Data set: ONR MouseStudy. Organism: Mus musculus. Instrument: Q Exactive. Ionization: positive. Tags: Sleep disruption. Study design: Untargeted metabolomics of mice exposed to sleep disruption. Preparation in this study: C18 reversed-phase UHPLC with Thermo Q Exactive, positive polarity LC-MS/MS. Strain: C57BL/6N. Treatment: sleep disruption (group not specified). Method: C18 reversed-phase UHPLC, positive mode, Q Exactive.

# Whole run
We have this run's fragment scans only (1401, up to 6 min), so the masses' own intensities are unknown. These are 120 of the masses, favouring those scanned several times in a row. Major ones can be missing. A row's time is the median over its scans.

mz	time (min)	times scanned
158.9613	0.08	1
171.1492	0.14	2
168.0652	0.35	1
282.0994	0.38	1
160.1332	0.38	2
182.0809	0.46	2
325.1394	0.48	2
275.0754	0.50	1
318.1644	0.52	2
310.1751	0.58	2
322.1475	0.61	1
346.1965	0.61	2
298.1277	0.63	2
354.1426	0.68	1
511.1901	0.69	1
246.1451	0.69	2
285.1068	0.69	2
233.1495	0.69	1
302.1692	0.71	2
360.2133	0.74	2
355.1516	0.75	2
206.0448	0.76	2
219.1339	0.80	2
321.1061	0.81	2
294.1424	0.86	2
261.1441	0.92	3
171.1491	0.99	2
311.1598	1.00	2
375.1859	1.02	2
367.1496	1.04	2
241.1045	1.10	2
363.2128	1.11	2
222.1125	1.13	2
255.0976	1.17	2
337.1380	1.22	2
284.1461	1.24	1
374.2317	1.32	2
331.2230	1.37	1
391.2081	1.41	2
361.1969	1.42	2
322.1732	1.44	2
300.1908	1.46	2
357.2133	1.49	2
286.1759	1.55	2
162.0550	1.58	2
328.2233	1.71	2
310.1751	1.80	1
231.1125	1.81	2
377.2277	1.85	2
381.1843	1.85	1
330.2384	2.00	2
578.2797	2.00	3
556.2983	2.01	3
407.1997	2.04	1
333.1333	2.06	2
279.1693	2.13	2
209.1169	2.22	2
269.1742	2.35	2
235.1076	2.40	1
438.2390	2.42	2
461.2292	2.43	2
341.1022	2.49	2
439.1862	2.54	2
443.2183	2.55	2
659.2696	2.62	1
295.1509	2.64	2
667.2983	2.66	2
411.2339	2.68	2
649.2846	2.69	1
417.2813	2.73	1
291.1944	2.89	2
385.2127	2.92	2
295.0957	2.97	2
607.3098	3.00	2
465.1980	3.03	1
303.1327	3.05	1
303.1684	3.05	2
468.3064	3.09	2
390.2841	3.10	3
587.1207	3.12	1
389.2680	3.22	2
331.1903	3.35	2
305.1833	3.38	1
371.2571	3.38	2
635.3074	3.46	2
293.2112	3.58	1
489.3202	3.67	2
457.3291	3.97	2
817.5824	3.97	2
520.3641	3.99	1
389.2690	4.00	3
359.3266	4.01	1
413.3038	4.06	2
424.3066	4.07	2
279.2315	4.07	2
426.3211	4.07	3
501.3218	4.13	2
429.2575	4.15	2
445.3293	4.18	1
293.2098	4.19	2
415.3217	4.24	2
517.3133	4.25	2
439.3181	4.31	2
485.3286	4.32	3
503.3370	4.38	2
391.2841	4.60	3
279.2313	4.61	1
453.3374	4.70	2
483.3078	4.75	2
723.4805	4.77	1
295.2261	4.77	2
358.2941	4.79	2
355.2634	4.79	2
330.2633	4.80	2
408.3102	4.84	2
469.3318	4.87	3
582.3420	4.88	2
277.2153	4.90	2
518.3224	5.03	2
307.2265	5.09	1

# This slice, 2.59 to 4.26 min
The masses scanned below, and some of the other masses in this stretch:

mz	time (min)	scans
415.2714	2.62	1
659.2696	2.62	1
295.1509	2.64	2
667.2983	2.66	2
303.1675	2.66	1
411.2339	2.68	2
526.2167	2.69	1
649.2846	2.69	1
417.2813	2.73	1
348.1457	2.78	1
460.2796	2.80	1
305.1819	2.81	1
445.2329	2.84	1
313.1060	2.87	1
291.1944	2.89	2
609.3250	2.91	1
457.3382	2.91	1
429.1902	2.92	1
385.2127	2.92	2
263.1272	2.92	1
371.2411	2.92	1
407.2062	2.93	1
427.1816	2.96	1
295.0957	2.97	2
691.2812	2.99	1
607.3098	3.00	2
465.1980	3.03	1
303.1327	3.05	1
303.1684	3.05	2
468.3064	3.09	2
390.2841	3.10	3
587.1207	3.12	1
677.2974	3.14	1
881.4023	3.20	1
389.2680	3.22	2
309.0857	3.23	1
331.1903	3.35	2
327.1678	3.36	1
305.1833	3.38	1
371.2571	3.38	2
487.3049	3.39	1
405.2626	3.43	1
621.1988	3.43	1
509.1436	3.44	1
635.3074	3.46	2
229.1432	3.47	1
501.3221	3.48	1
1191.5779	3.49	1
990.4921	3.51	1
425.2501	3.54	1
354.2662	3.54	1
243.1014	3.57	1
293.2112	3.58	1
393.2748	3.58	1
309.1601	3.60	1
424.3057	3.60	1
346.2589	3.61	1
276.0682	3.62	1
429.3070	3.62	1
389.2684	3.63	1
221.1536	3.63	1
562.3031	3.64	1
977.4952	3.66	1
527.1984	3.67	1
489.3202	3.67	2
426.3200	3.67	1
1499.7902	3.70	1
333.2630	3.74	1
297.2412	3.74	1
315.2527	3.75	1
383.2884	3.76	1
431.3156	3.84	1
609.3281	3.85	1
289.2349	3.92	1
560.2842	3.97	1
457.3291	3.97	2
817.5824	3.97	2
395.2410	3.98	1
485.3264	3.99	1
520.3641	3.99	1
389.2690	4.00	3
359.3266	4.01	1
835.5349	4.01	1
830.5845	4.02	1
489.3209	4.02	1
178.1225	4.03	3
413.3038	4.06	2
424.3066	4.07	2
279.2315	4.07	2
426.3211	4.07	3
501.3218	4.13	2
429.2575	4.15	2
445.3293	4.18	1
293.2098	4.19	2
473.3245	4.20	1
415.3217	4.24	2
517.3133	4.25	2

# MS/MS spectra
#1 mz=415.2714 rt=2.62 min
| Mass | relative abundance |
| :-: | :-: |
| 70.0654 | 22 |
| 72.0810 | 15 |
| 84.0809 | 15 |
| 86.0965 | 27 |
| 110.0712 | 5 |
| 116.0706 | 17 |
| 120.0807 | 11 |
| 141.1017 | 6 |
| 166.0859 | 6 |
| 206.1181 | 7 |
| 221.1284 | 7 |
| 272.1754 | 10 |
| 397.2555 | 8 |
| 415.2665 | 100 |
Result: Low-mass fragments fit 120.0807 C8H10N+, 116.0706 C5H10NO2+, 86.0965 C5H12N+, 84.0809 C5H10N+, 72.0810 C4H10N+, 70.0654 C4H8N+. Commonly read as 120.0807 (phenylalanine immonium), 86.0965 (leucine or isoleucine immonium), 84.0809 (lysine or pipecolate immonium), though other structures fit. No confident formula. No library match.

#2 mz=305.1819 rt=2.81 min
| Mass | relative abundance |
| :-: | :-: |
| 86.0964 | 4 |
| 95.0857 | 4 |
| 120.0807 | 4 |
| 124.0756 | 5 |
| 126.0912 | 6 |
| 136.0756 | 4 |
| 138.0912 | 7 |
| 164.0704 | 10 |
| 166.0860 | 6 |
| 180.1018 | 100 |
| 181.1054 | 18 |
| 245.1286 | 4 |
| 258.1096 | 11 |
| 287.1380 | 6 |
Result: Ranked ion formulas (unconfirmed): C12H25N4O5+ 0.12. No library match.

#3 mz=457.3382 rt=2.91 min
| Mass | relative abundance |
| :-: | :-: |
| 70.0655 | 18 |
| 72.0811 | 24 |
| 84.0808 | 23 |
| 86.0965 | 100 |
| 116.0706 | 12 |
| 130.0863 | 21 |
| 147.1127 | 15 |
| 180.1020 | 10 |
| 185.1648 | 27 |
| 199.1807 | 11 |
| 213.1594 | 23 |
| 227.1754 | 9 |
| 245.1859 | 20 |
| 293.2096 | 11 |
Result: C23H45N4O5+; most likely C23H44N4O5 as [M+H]+. No structure assigned. Estimated probability 0.90.
Peak assignments:
  245.1859 C12H25N2O3+
  227.1754 C12H23N2O2+
  213.1594 C11H21N2O2+
  199.1807 C11H23N2O+
  185.1648 C10H21N2O+
  180.1020 C10H14NO2+
  147.1127 C6H15N2O2+
  130.0863 C6H12NO2+
  116.0706 C5H10NO2+
  86.0965 C5H12N+
  84.0808 C5H10N+
  72.0811 C4H10N+
  70.0655 C4H8N+

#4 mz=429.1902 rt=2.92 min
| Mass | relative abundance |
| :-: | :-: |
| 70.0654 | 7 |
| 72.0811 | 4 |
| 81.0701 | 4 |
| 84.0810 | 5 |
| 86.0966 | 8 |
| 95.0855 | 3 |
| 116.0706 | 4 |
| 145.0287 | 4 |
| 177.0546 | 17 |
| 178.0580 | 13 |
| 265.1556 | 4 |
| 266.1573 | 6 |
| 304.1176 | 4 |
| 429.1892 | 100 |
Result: Low-mass fragments fit 116.0706 C5H10NO2+, 95.0855 C7H11+, 86.0966 C5H12N+, 84.0810 C5H10N+, 81.0701 C6H9+, 72.0811 C4H10N+, 70.0654 C4H8N+. Commonly read as 86.0966 (leucine or isoleucine immonium), 84.0810 (lysine or pipecolate immonium), 70.0654 (proline immonium), though other structures fit. No confident formula. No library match.

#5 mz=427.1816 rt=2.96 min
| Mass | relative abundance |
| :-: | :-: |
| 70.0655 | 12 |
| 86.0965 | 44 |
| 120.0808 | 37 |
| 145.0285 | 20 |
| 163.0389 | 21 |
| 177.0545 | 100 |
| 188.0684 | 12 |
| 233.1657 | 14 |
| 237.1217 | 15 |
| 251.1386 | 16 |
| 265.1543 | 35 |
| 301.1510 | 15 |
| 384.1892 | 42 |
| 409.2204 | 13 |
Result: Low-mass fragments fit 120.0808 C8H10N+, 86.0965 C5H12N+, 70.0655 C4H8N+. Commonly read as 120.0808 (phenylalanine immonium), 86.0965 (leucine or isoleucine immonium), though other structures fit. No confident formula. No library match.

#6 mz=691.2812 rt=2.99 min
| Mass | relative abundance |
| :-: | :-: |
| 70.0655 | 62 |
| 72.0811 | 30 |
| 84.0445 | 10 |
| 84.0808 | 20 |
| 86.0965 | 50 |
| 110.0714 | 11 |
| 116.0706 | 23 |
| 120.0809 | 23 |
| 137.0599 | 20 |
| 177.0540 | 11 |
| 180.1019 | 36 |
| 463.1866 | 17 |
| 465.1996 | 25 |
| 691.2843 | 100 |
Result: Low-mass fragments fit 120.0809 C8H10N+, 116.0706 C5H10NO2+, 86.0965 C5H12N+, 84.0808 C5H10N+, 84.0445 C4H6NO+, 72.0811 C4H10N+, 70.0655 C4H8N+. Commonly read as 120.0809 (phenylalanine immonium), 86.0965 (leucine or isoleucine immonium), 84.0808 (lysine or pipecolate immonium), though other structures fit. No confident formula. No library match.

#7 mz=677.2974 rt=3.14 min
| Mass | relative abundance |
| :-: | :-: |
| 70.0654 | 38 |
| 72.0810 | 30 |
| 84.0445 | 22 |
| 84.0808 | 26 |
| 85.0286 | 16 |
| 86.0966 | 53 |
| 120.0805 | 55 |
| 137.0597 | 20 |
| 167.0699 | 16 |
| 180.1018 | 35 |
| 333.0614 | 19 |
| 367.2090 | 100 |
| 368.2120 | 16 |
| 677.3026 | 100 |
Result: Low-mass fragments fit 120.0805 C8H10N+, 86.0966 C5H12N+, 85.0286 C4H5O2+, 84.0808 C5H10N+, 84.0445 C4H6NO+, 72.0810 C4H10N+, 70.0654 C4H8N+. Commonly read as 120.0805 (phenylalanine immonium), 86.0966 (leucine or isoleucine immonium), 84.0808 (lysine or pipecolate immonium), though other structures fit. Ranked ion formulas (unconfirmed): C26H49N2O18+ 0.21. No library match.

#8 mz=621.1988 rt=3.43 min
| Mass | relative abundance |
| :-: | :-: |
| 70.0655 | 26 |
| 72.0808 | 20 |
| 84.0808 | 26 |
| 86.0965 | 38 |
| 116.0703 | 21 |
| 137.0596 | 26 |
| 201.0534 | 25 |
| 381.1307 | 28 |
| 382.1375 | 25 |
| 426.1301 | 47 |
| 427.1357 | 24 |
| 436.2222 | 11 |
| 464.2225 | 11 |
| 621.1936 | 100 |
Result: Low-mass fragments fit 116.0703 C5H10NO2+, 86.0965 C5H12N+, 84.0808 C5H10N+, 72.0808 C4H10N+, 70.0655 C4H8N+. Commonly read as 86.0965 (leucine or isoleucine immonium), 84.0808 (lysine or pipecolate immonium), 70.0655 (proline immonium), though other structures fit. No confident formula. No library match.

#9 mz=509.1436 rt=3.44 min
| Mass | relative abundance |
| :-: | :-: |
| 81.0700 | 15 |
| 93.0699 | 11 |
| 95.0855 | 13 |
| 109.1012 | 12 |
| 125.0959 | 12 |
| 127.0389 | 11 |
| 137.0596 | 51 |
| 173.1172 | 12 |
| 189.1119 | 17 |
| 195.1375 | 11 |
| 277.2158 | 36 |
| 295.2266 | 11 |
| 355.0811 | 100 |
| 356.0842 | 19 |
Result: Low-mass fragments fit 109.1012 C8H13+, 95.0855 C7H11+, 93.0699 C7H9+, 81.0700 C6H9+. No confident formula. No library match.

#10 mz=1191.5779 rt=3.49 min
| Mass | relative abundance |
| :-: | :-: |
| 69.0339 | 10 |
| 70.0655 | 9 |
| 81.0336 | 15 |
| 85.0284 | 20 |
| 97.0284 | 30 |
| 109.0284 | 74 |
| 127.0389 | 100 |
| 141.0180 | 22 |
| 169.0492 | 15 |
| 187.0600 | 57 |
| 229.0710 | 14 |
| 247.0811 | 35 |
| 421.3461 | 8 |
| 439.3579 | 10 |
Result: Composition C57H91O26+; not identified further. Estimated probability 0.98. Class: Organooxygen compounds.
Peak assignments:
  439.3579 C30H47O2+
  421.3461 C30H45O+
  247.0811 C10H15O7+
  229.0710 C10H13O6+
  187.0600 C8H11O5+
  169.0492 C8H9O4+
  141.0180 C6H5O4+
  127.0389 C6H7O3+
  109.0284 C6H5O2+
  97.0284 C5H5O2+
  85.0284 C4H5O2+
  81.0336 C5H5O+
  69.0339 C4H5O+

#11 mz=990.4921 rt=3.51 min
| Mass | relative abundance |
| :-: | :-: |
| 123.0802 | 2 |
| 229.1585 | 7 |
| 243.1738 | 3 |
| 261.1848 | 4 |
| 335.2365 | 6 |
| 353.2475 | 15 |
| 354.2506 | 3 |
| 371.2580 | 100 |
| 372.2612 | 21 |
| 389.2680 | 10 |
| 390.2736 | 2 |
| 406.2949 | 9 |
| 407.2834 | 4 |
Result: Composition C48H80NO16S2+; not identified further. Estimated probability 0.97. Class: Steroids and steroid derivatives. Another ion of the same compound would help confirm this.
Peak assignments:
  406.2949 C24H40NO4+
  389.2680 C24H37O4+
  371.2580 C24H35O3+
  353.2475 C24H33O2+
  335.2365 C24H31O+
  229.1585 C16H21O+

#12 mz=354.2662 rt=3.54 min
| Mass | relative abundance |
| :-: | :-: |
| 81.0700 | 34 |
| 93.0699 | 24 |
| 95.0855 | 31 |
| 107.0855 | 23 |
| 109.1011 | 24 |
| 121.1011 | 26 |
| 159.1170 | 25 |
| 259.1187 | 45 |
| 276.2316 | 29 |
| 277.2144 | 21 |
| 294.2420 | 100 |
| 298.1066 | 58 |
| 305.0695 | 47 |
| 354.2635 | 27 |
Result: Composition C20H36NO4+; not identified further. Estimated probability 0.99.
Peak assignments:
  354.2635 C20H36NO4+ (precursor)
  294.2420 C18H32NO2+ loss of C2H4O2
  277.2144 C18H29O2+ loss of C2H7NO2
  276.2316 C18H30NO+ loss of C2H6O3
  159.1170 C12H15+
  121.1011 C9H13+
  109.1011 C8H13+
  107.0855 C8H11+
  95.0855 C7H11+
  93.0699 C7H9+
  81.0700 C6H9+

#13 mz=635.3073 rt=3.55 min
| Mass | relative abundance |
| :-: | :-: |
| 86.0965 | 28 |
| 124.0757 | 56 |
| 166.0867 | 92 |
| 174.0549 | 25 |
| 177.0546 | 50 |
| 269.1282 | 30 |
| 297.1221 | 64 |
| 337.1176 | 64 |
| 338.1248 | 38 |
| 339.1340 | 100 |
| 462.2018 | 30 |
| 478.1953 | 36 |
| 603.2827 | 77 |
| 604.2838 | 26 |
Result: C34H43N4O8+; most likely C34H42N4O8 as [M+H]+. No structure assigned. Estimated probability 0.92. Class: Tetrapyrroles and derivatives.
Peak assignments:
  603.2827 C33H39N4O7+ loss of CH4O
  478.1953 C26H28N3O6+ loss of C8H15NO2
  462.2018 C26H28N3O5+ loss of C8H15NO3
  339.1340 C19H19N2O4+
  338.1248 C16H20NO7+
  337.1176 C19H17N2O4+
  297.1221 C17H17N2O3+
  269.1282 C16H17N2O2+
  177.0546 C10H9O3+
  174.0549 C10H8NO2+
  166.0867 C9H12NO2+
  124.0757 C7H10NO+
  86.0965 C5H12N+

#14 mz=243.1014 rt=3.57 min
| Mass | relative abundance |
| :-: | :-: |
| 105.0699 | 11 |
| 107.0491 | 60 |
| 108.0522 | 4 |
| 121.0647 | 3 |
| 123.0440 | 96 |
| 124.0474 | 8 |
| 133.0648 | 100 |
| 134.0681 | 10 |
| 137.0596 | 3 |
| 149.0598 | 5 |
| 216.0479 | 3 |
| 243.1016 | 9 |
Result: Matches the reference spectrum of Equol. Formula C15H14O3, ion [M+H]+, structure Oc1ccc(C2COc3cc(O)ccc3C2)cc1.
Peak assignments:
  243.1016 C15H15O3+ (precursor)
  149.0598 C9H9O2+ (*C1COc2cc(O)ccc2C1)
  137.0596 C8H9O2+ loss of C7H6O
  133.0648 C9H9O+ loss of C6H6O2
  123.0440 C7H7O2+ loss of C8H8O
  121.0647 C8H9O+ loss of C7H6O2
  107.0491 C7H7O+ hydroxybenzyl
  105.0699 C8H9+ loss of C7H6O3

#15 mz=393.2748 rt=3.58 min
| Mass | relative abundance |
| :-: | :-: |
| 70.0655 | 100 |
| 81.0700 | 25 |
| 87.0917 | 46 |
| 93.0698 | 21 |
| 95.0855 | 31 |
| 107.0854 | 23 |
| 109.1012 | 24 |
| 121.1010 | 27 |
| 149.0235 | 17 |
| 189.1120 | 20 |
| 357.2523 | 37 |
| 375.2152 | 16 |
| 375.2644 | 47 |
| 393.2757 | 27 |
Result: Composition C22H37N2O4+; not identified further. Estimated probability 0.98.
Peak assignments:
  393.2757 C22H37N2O4+ (precursor)
  375.2644 C22H35N2O3+ loss of H2O
  357.2523 C22H33N2O2+ loss of 2 H2O
  189.1120 C9H17O4+
  149.0235 C8H5O3+
  121.1010 C9H13+
  109.1012 C8H13+
  107.0854 C8H11+
  95.0855 C7H11+
  93.0698 C7H9+
  87.0917 C4H11N2+
  81.0700 C6H9+
  70.0655 C4H8N+

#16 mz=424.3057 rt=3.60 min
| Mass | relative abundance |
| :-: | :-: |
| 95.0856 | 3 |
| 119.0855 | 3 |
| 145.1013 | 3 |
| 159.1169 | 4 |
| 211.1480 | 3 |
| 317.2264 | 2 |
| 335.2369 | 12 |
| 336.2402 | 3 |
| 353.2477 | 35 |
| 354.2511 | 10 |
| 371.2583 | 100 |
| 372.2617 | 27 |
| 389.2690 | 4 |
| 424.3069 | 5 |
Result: Likely 3-Dehydrocholic acid, CC(CCC(=O)O)C1CCC2C3C(O)CC4CC(=O)CCC4(C)C3CC(O)C12C or a close isomer (C24H38O5, [M+NH4]+). Estimated probability 0.88. Class: Steroids and steroid derivatives.
Candidates for C24H38O5 [M+NH4]+, with the chance of each:
  3-Dehydrocholic acid, CC(CCC(=O)O)C1CCC2C3C(O)CC4CC(=O)CCC4(C)C3CC(O)C12C, p=0.39
  not listed, p=0.61
Peak assignments:
  424.3069 C24H42NO5+ (precursor)
  389.2690 C24H37O4+ loss of H2O + NH3
  371.2583 C24H35O3+ loss of 2 H2O + NH3
  353.2477 C24H33O2+
  335.2369 C24H31O+
  159.1169 C12H15+

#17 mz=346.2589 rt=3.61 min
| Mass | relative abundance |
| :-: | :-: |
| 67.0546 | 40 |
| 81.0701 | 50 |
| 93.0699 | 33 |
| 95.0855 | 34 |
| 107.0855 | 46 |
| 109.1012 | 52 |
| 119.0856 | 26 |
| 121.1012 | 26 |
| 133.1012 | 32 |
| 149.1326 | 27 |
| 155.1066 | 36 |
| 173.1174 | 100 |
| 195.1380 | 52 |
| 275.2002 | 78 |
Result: C18H36NO5+; most likely C18H32O5 as [M+NH4]+. No structure assigned. Estimated probability 0.99. Class: Fatty Acyls.
Peak assignments:
  275.2002 C18H27O2+
  173.1174 C9H17O3+ loss of C9H19NO2
  155.1066 C9H15O2+ loss of C9H21NO3
  149.1326 C11H17+
  133.1012 C10H13+
  121.1012 C9H13+
  119.0856 C9H11+
  109.1012 C8H13+
  107.0855 C8H11+
  95.0855 C7H11+
  93.0699 C7H9+
  81.0701 C6H9+
  67.0546 C5H7+

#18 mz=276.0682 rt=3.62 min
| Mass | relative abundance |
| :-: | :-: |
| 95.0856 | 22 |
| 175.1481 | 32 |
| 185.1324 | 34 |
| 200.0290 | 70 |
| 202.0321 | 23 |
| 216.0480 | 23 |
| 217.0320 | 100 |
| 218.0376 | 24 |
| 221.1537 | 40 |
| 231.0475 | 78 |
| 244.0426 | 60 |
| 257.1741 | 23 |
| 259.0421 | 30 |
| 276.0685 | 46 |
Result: Composition C14H14NO3S+; not identified further. Estimated probability 0.90.
Peak assignments:
  276.0685 C14H14NO3S+ (precursor)
  259.0421 C14H11O3S+ loss of NH3
  244.0426 C13H10NO2S+ loss of CH4O
  231.0475 C13H11O2S+ loss of CH3NO
  217.0320 C12H9O2S+ loss of C2H5NO
  216.0480 C12H10NOS+ loss of C2H4O2
  200.0290 C12H8OS+•

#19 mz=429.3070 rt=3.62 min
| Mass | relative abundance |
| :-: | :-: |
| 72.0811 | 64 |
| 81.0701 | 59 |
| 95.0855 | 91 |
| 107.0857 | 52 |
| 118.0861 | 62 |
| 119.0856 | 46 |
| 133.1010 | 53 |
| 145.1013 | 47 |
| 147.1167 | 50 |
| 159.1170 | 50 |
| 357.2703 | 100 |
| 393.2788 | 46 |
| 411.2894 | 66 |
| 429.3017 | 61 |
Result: Low-mass fragments fit 159.1170 C12H15+, 147.1167 C11H15+, 145.1013 C11H13+, 133.1010 C10H13+, 119.0856 C9H11+, 118.0861 C5H12NO2+, 107.0857 C8H11+, 95.0855 C7H11+, 81.0701 C6H9+, 72.0811 C4H10N+. No confident formula. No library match.

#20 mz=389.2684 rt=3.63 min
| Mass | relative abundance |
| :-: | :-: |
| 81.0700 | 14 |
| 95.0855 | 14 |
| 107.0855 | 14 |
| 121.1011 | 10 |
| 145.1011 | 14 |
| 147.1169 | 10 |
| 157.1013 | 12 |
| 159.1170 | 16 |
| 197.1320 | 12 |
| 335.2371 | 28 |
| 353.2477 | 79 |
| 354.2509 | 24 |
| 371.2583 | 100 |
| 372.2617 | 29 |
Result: Comes out with scan 16, and the two masses fit one molecule, C24H38O5, as [M+NH4]+ there and [M+H-H2O]+ here. The ion is then C24H37O4+.
Peak assignments:
  371.2583 C24H35O3+ loss of H2O
  353.2477 C24H33O2+ loss of 2 H2O
  335.2371 C24H31O+ loss of 3 H2O
  197.1320 C15H17+ loss of C9H20O4
  159.1170 C12H15+
  157.1013 C12H13+
  147.1169 C11H15+
  145.1011 C11H13+
  121.1011 C9H13+
  107.0855 C8H11+
  95.0855 C7H11+
  81.0700 C6H9+

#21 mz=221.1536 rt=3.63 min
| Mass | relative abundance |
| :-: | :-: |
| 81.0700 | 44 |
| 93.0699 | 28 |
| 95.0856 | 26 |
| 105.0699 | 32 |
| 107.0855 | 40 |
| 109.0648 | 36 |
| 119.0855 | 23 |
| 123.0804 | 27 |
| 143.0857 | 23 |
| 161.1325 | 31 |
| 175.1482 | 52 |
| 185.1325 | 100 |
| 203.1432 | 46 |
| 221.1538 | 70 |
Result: Composition C14H21O2+; not identified further. Estimated probability 1.00.
Peak assignments:
  221.1538 C14H21O2+ (precursor)
  203.1432 C14H19O+ loss of H2O
  185.1325 C14H17+ loss of 2 H2O
  175.1482 C13H19+ loss of CH2O2
  161.1325 C12H17+ loss of C2H4O2
  143.0857 C11H11+
  123.0804 C8H11O+ loss of C6H10O
  119.0855 C9H11+ loss of C5H10O2
  109.0648 C7H9O+ loss of C7H12O
  107.0855 C8H11+ loss of C6H10O2
  105.0699 C8H9+ loss of C6H12O2
  95.0856 C7H11+ loss of C7H10O2
  93.0699 C7H9+ loss of C7H12O2
  81.0700 C6H9+ loss of C8H12O2

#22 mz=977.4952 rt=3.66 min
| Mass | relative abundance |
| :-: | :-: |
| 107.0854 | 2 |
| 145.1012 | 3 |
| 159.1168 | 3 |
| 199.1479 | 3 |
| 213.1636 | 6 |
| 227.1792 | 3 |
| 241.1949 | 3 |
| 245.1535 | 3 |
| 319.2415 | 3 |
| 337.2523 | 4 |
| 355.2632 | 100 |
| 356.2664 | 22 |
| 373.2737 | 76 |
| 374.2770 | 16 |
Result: Composition C48H81O16S2+; not identified further. Estimated probability 1.00. Class: Steroids and steroid derivatives.
Candidates for C24H40O8S [2M+H]+, with the chance of each:
  Cholic acid 3-sulfate, CC(CCC(=O)O)C1CCC2C3C(O)CC4CC(OS(=O)(=O)O)CCC4(C)C3CC(O)C12C, p=0.13
  not listed, p=0.87
Peak assignments:
  373.2737 C24H37O3+
  355.2632 C24H35O2+
  337.2523 C24H33O+
  213.1636 C16H21+

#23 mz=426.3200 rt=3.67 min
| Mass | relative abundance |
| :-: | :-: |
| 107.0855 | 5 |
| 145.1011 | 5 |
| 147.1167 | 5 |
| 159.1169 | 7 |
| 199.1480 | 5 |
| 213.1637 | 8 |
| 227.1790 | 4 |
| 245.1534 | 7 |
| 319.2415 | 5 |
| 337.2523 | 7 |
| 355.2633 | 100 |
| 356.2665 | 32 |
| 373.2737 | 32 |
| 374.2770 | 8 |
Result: Level 2: cholic acid | C24H40O5 | [M+NH4]+ | CC(CCC(=O)O)C1CCC2C3C(O)CC4CC(O)CCC4(C)C3CC(O)C12C. Class: Lipids and lipid-like molecules / Steroids and steroid derivatives.
Peak assignments:
  373.2737 C24H37O3+ loss of 2 H2O + NH3
  355.2633 C24H35O2+
  337.2523 C24H33O+
  227.1790 C17H23+
  213.1637 C16H21+
  199.1480 C15H19+
  159.1169 C12H15+
  147.1167 C11H15+
  145.1011 C11H13+
  107.0855 C8H11+

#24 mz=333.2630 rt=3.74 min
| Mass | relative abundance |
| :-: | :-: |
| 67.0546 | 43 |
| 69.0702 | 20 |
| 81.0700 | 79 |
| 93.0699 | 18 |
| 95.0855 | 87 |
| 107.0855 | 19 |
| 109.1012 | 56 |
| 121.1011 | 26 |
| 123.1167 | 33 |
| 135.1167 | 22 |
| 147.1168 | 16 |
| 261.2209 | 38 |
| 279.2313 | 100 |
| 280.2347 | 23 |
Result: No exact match. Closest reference: 13,14-dihydro Prostaglandin F1-alpha, CCCCCC(O)CCC1C(O)CC(O)C1CCCCCCC(=O)O ([M+H]+ 359.2792), shifted by -26.0157 (-C2H2). Likely C18H36O5, observed as [M+H]+. Suggests C2H2 fewer. The formula is firmer than the structure.
Peak assignments:
  279.2313 C18H31O2+ loss of 3 H2O
  261.2209 C18H29O+
  147.1168 C11H15+
  135.1167 C10H15+
  123.1167 C9H15+
  121.1011 C9H13+
  109.1012 C8H13+
  107.0855 C8H11+
  95.0855 C7H11+
  93.0699 C7H9+
  81.0700 C6H9+
  69.0702 C5H9+
  67.0546 C5H7+

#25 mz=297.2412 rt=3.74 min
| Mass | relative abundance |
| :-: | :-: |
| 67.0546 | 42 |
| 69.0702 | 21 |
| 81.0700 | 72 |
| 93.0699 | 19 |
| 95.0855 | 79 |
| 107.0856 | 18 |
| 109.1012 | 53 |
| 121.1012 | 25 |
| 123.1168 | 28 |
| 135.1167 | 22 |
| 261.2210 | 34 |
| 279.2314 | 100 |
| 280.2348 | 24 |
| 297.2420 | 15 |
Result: Comes out with scan 24, and the two masses fit one molecule, C18H36O5, as [M+H]+ there and [M+H-2H2O]+ here. So this ion is probably C18H33O3+.
Peak assignments:
  297.2420 C18H33O3+ (precursor)
  279.2314 C18H31O2+ loss of H2O
  261.2210 C18H29O+ loss of 2 H2O
  135.1167 C10H15+ loss of C8H18O3
  123.1168 C9H15+ loss of C9H18O3
  121.1012 C9H13+ loss of C9H20O3
  109.1012 C8H13+ loss of C10H20O3
  107.0856 C8H11+ loss of C10H22O3
  95.0855 C7H11+
  93.0699 C7H9+
  81.0700 C6H9+
  69.0702 C5H9+
  67.0546 C5H7+

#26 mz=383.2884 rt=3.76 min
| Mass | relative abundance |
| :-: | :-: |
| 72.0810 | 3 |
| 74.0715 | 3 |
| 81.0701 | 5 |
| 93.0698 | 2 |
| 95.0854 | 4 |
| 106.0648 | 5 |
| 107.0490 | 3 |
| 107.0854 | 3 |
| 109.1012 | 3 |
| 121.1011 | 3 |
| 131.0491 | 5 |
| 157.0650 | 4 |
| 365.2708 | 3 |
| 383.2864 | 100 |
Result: Low-mass fragments fit 121.1011 C9H13+, 109.1012 C8H13+, 107.0854 C8H11+, 106.0648 C7H8N+, 95.0854 C7H11+, 93.0698 C7H9+, 81.0701 C6H9+, 74.0715 C2H8N3+, 72.0810 C4H10N+. No confident formula. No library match.

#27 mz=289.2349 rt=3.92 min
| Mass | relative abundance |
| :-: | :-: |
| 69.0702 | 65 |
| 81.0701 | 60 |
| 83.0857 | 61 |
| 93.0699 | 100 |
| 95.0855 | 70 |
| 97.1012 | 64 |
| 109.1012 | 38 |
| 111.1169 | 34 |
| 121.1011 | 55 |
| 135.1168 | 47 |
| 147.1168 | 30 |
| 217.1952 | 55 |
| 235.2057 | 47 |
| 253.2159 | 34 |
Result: C16H33O4+; most likely C16H32O4 as [M+H]+. No structure assigned. Estimated probability 0.99.
Peak assignments:
  253.2159 C16H29O2+ loss of 2 H2O
  235.2057 C16H27O+ loss of 3 H2O
  217.1952 C16H25+
  147.1168 C11H15+
  135.1168 C10H15+
  121.1011 C9H13+
  111.1169 C8H15+ loss of C8H18O4
  109.1012 C8H13+
  97.1012 C7H13+ loss of C9H20O4
  95.0855 C7H11+
  93.0699 C7H9+
  83.0857 C6H11+
  81.0701 C6H9+
  69.0702 C5H9+

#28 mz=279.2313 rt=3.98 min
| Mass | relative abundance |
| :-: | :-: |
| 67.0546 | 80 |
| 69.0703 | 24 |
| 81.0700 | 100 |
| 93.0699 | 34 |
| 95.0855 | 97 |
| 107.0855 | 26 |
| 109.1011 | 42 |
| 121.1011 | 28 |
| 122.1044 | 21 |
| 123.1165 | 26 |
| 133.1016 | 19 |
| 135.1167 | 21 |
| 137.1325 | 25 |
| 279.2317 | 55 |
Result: Composition C18H31O2+; not identified further. Estimated probability 1.00.
Peak assignments:
  279.2317 C18H31O2+ (precursor)
  137.1325 C10H17+ loss of C8H14O2
  135.1167 C10H15+ loss of C8H16O2
  133.1016 C10H13+ loss of C8H18O2
  123.1165 C9H15+ loss of C9H16O2
  121.1011 C9H13+ loss of C9H18O2
  109.1011 C8H13+ loss of C10H18O2
  107.0855 C8H11+ loss of C10H20O2
  95.0855 C7H11+ loss of C11H20O2
  93.0699 C7H9+ loss of C11H22O2
  81.0700 C6H9+ loss of C12H22O2
  69.0703 C5H9+
  67.0546 C5H7+

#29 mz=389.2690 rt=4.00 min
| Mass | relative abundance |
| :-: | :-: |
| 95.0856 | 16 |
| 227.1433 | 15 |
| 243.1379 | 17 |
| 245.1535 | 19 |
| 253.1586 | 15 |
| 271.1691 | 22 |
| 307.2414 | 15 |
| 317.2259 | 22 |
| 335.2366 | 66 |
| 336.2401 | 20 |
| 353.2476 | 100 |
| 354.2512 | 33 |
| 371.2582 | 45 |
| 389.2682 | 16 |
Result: Composition C24H37O4+; not identified further. Estimated probability 1.00. Class: Steroids and steroid derivatives.
Peak assignments:
  389.2682 C24H37O4+ (precursor)
  371.2582 C24H35O3+ loss of H2O
  353.2476 C24H33O2+ loss of 2 H2O
  335.2366 C24H31O+ loss of 3 H2O
  317.2259 C24H29+
  307.2414 C23H31+
  271.1691 C18H23O2+ loss of C6H14O2
  245.1535 C16H21O2+ loss of C8H16O2
  243.1379 C16H19O2+ loss of C8H18O2
  227.1433 C16H19O+ loss of C8H18O3
  95.0856 C7H11+

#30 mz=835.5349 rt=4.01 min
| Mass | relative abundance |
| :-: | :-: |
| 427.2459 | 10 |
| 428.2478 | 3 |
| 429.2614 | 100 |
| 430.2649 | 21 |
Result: Composition C48H76NaO10+; not identified further. Estimated probability 1.00. Class: Steroids and steroid derivatives.

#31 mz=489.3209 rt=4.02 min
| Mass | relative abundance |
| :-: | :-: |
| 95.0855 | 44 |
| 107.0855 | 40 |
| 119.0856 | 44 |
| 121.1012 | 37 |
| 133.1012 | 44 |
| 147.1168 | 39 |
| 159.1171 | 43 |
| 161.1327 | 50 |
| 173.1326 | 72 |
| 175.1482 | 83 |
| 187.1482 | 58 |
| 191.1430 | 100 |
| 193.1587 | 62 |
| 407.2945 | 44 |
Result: C29H45O6+; most likely C29H44O6 as [M+H]+. No structure assigned. Estimated probability 0.92.
Candidates for C29H44O6 [M+H]+, with the chance of each:
  CC1(C)CCC2(C(=O)O)CCC3=C(CCC4C3(C)CCC3C4(C)CC(O)C(O)C3(C)C(=O)O)C2C1, p=0.16
  not listed, p=0.84
Peak assignments:
  407.2945 C28H39O2+
  193.1587 C13H21O+
  191.1430 C13H19O+
  187.1482 C14H19+
  175.1482 C13H19+
  173.1326 C13H17+
  161.1327 C12H17+
  159.1171 C12H15+
  147.1168 C11H15+
  133.1012 C10H13+
  121.1012 C9H13+
  119.0856 C9H11+
  107.0855 C8H11+
  95.0855 C7H11+

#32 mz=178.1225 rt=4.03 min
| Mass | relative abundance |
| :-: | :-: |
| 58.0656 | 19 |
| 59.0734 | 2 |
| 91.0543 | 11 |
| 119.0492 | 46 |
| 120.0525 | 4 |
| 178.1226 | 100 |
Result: Composition C11H16NO+; not identified further. Estimated probability 1.00. Class: Benzene and substituted derivatives.
Candidates for C11H16NO [M]+, with the chance of each:
  (3-formylphenyl)methyl-trimethylazanium, C[N+](C)(C)Cc1cccc(C=O)c1, p=0.34
  (2-formylphenyl)methyl-trimethylazanium, C[N+](C)(C)Cc1ccccc1C=O, p=0.27
  trimethyl(phenacyl)azanium, C[N+](C)(C)CC(=O)c1ccccc1, p=0.16
  (4-formylphenyl)methyl-trimethylazanium, C[N+](C)(C)Cc1ccc(C=O)cc1, p=0.04
  not listed, p=0.19
Peak assignments:
  178.1226 C11H16NO+ (precursor)
  119.0492 C8H7O+ loss of C3H9N
  91.0543 C7H7+ loss of C4H9NO
  58.0656 C3H8N+ loss of C8H8O

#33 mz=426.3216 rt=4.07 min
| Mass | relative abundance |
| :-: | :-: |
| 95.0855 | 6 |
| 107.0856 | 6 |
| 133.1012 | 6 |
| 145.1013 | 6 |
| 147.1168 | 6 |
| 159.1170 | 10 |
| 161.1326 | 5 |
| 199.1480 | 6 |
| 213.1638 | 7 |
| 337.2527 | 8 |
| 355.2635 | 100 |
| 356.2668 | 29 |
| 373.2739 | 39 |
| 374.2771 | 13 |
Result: Putatively cholic acid (C24H40O5, [M+NH4]+): CC(CCC(=O)O)C1CCC2C3C(O)CC4CC(O)CCC4(C)C3CC(O)C12C. Class: Steroids and steroid derivatives.
Peak assignments:
  373.2739 C24H37O3+ loss of 2 H2O + NH3
  355.2635 C24H35O2+
  337.2527 C24H33O+
  213.1638 C16H21+
  199.1480 C15H19+
  161.1326 C12H17+
  159.1170 C12H15+
  147.1168 C11H15+
  145.1013 C11H13+
  133.1012 C10H13+
  107.0856 C8H11+
  95.0855 C7H11+

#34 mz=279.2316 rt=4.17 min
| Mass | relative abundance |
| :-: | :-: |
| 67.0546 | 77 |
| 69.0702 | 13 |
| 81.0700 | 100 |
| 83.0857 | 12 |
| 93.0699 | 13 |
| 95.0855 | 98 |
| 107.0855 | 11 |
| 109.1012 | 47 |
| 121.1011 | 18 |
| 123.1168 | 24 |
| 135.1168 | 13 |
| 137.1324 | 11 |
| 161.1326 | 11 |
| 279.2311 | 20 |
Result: Composition C18H31O2+; not identified further. Estimated probability 1.00. Class: Fatty Acyls.
Peak assignments:
  279.2311 C18H31O2+ (precursor)
  161.1326 C12H17+ loss of C6H14O2
  137.1324 C10H17+ loss of C8H14O2
  135.1168 C10H15+ loss of C8H16O2
  123.1168 C9H15+ loss of C9H16O2
  121.1011 C9H13+ loss of C9H18O2
  109.1012 C8H13+ loss of C10H18O2
  107.0855 C8H11+ loss of C10H20O2
  95.0855 C7H11+ loss of C11H20O2
  93.0699 C7H9+ loss of C11H22O2
  83.0857 C6H11+ loss of C12H20O2
  81.0700 C6H9+ loss of C12H22O2
  69.0702 C5H9+
  67.0546 C5H7+

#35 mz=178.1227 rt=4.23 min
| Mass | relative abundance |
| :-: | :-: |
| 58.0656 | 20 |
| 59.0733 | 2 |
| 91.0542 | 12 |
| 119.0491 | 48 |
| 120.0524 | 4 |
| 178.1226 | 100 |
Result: Composition C11H16NO+; not identified further. Estimated probability 1.00. Class: Benzene and substituted derivatives.
Candidates for C11H16NO [M]+, with the chance of each:
  (3-formylphenyl)methyl-trimethylazanium, C[N+](C)(C)Cc1cccc(C=O)c1, p=0.34
  (2-formylphenyl)methyl-trimethylazanium, C[N+](C)(C)Cc1ccccc1C=O, p=0.27
  trimethyl(phenacyl)azanium, C[N+](C)(C)CC(=O)c1ccccc1, p=0.16
  (4-formylphenyl)methyl-trimethylazanium, C[N+](C)(C)Cc1ccc(C=O)cc1, p=0.04
  not listed, p=0.19
Peak assignments:
  178.1226 C11H16NO+ (precursor)
  119.0491 C8H7O+ loss of C3H9N
  91.0542 C7H7+ loss of C4H9NO
  58.0656 C3H8N+ loss of C8H8O

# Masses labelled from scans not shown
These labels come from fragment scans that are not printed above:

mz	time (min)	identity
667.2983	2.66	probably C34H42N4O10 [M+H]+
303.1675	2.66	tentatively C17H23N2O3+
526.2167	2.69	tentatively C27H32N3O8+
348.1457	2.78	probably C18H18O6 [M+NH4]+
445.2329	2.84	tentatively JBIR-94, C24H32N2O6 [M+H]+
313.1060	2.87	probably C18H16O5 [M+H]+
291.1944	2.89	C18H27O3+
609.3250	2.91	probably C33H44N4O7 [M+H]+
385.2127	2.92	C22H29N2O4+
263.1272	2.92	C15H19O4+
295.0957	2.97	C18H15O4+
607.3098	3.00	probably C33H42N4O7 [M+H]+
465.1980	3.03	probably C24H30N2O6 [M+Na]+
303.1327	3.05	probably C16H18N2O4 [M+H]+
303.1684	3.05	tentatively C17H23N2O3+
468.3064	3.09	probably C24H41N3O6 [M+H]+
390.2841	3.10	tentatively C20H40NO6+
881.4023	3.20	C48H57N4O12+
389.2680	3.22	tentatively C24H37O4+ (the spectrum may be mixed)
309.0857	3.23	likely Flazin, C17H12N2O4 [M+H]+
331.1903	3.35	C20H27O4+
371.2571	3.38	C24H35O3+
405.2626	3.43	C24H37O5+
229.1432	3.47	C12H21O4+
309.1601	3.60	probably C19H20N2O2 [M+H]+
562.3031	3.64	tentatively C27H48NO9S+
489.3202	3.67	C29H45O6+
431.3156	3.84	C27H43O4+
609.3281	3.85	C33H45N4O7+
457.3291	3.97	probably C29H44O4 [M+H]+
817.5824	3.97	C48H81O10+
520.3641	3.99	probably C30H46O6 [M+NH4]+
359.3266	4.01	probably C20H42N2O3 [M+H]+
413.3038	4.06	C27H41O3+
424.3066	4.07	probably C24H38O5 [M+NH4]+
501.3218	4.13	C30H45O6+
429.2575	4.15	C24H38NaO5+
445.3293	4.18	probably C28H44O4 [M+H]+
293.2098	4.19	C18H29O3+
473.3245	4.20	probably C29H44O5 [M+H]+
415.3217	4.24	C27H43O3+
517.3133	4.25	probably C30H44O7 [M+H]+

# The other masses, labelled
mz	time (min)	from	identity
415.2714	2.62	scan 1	unassigned
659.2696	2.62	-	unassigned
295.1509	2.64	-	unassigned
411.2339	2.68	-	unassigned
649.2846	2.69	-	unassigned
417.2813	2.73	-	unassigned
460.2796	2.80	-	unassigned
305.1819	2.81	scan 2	unassigned
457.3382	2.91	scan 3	probably C23H44N4O5 [M+H]+
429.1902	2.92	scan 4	unassigned
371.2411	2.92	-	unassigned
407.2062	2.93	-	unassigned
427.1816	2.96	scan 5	unassigned
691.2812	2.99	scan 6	unassigned
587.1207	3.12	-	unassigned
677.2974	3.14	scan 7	unassigned
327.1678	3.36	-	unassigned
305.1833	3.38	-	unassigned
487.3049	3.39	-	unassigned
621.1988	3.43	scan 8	unassigned
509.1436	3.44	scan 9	unassigned
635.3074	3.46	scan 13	probably C34H42N4O8 [M+H]+
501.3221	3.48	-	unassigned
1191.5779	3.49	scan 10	C57H91O26+
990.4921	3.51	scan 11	probably C48H80NO16S2+
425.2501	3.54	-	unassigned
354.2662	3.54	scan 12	C20H36NO4+
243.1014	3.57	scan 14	putatively Equol, C15H14O3 [M+H]+
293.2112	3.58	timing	probably [M+H-2H2O]+ of the molecule that gives 346.2589 (C18H32O5)
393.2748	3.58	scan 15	C22H37N2O4+
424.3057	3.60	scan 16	likely 3-Dehydrocholic acid or an isomer, C24H38O5 [M+NH4]+
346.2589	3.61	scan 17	probably C18H32O5 [M+NH4]+
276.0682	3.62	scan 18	C14H14NO3S+
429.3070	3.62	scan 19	unassigned
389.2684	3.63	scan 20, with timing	probably [M+H-H2O]+ of the molecule that gives 424.3057 (likely 3-Dehydrocholic acid or an isomer)
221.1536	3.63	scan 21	C14H21O2+
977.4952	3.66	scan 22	C48H81O16S2+
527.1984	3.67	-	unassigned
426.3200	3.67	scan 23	putatively cholic acid, C24H40O5 [M+NH4]+
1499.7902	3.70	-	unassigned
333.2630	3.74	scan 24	probably C18H36O5 [M+H]+
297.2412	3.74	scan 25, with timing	probably [M+H-2H2O]+ of the molecule that gives 333.2630 (C18H36O5)
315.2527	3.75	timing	probably [M+H-H2O]+ of the molecule that gives 333.2630 (C18H36O5)
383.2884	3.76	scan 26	unassigned
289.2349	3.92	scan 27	probably C16H32O4 [M+H]+
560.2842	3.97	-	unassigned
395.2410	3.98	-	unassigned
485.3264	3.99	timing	probably [M+H-H2O]+ of the molecule that gives 520.3641 (C30H46O6)
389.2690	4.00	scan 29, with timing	probably [M+H-H2O]+ of the molecule that gives 424.3066 (C24H38O5)
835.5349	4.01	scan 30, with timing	probably [2M+Na]+ of the molecule that gives 424.3066 (C24H38O5)
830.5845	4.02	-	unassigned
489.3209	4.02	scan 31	probably C29H44O6 [M+H]+
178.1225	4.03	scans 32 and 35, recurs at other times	C11H16NO+ (perhaps background, or a peak's tail)
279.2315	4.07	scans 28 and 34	C18H31O2+
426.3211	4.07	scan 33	putatively cholic acid, C24H40O5 [M+NH4]+

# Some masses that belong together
- At 3.60 min, 2 masses probably come from one molecule, likely 3-Dehydrocholic acid or an isomer (C24H38O5): 424.3057 [M+NH4]+ and 389.2684 [M+H-H2O]+.
- At 3.61 min, 2 masses probably come from one molecule, C18H32O5: 346.2589 [M+NH4]+ and 293.2112 [M+H-2H2O]+.
- At 3.74 min, 3 masses probably come from one molecule, C18H36O5: 333.2630 [M+H]+, 315.2527 [M+H-H2O]+ and 297.2412 [M+H-2H2O]+.
- At 3.99 min, 2 masses probably come from one molecule, C30H46O6: 520.3641 [M+NH4]+ and 485.3264 [M+H-H2O]+.
- At 4.07 min, 3 masses probably come from one molecule, C24H38O5: 424.3066 [M+NH4]+, 389.2690 [M+H-H2O]+ and 835.5349 [2M+Na]+.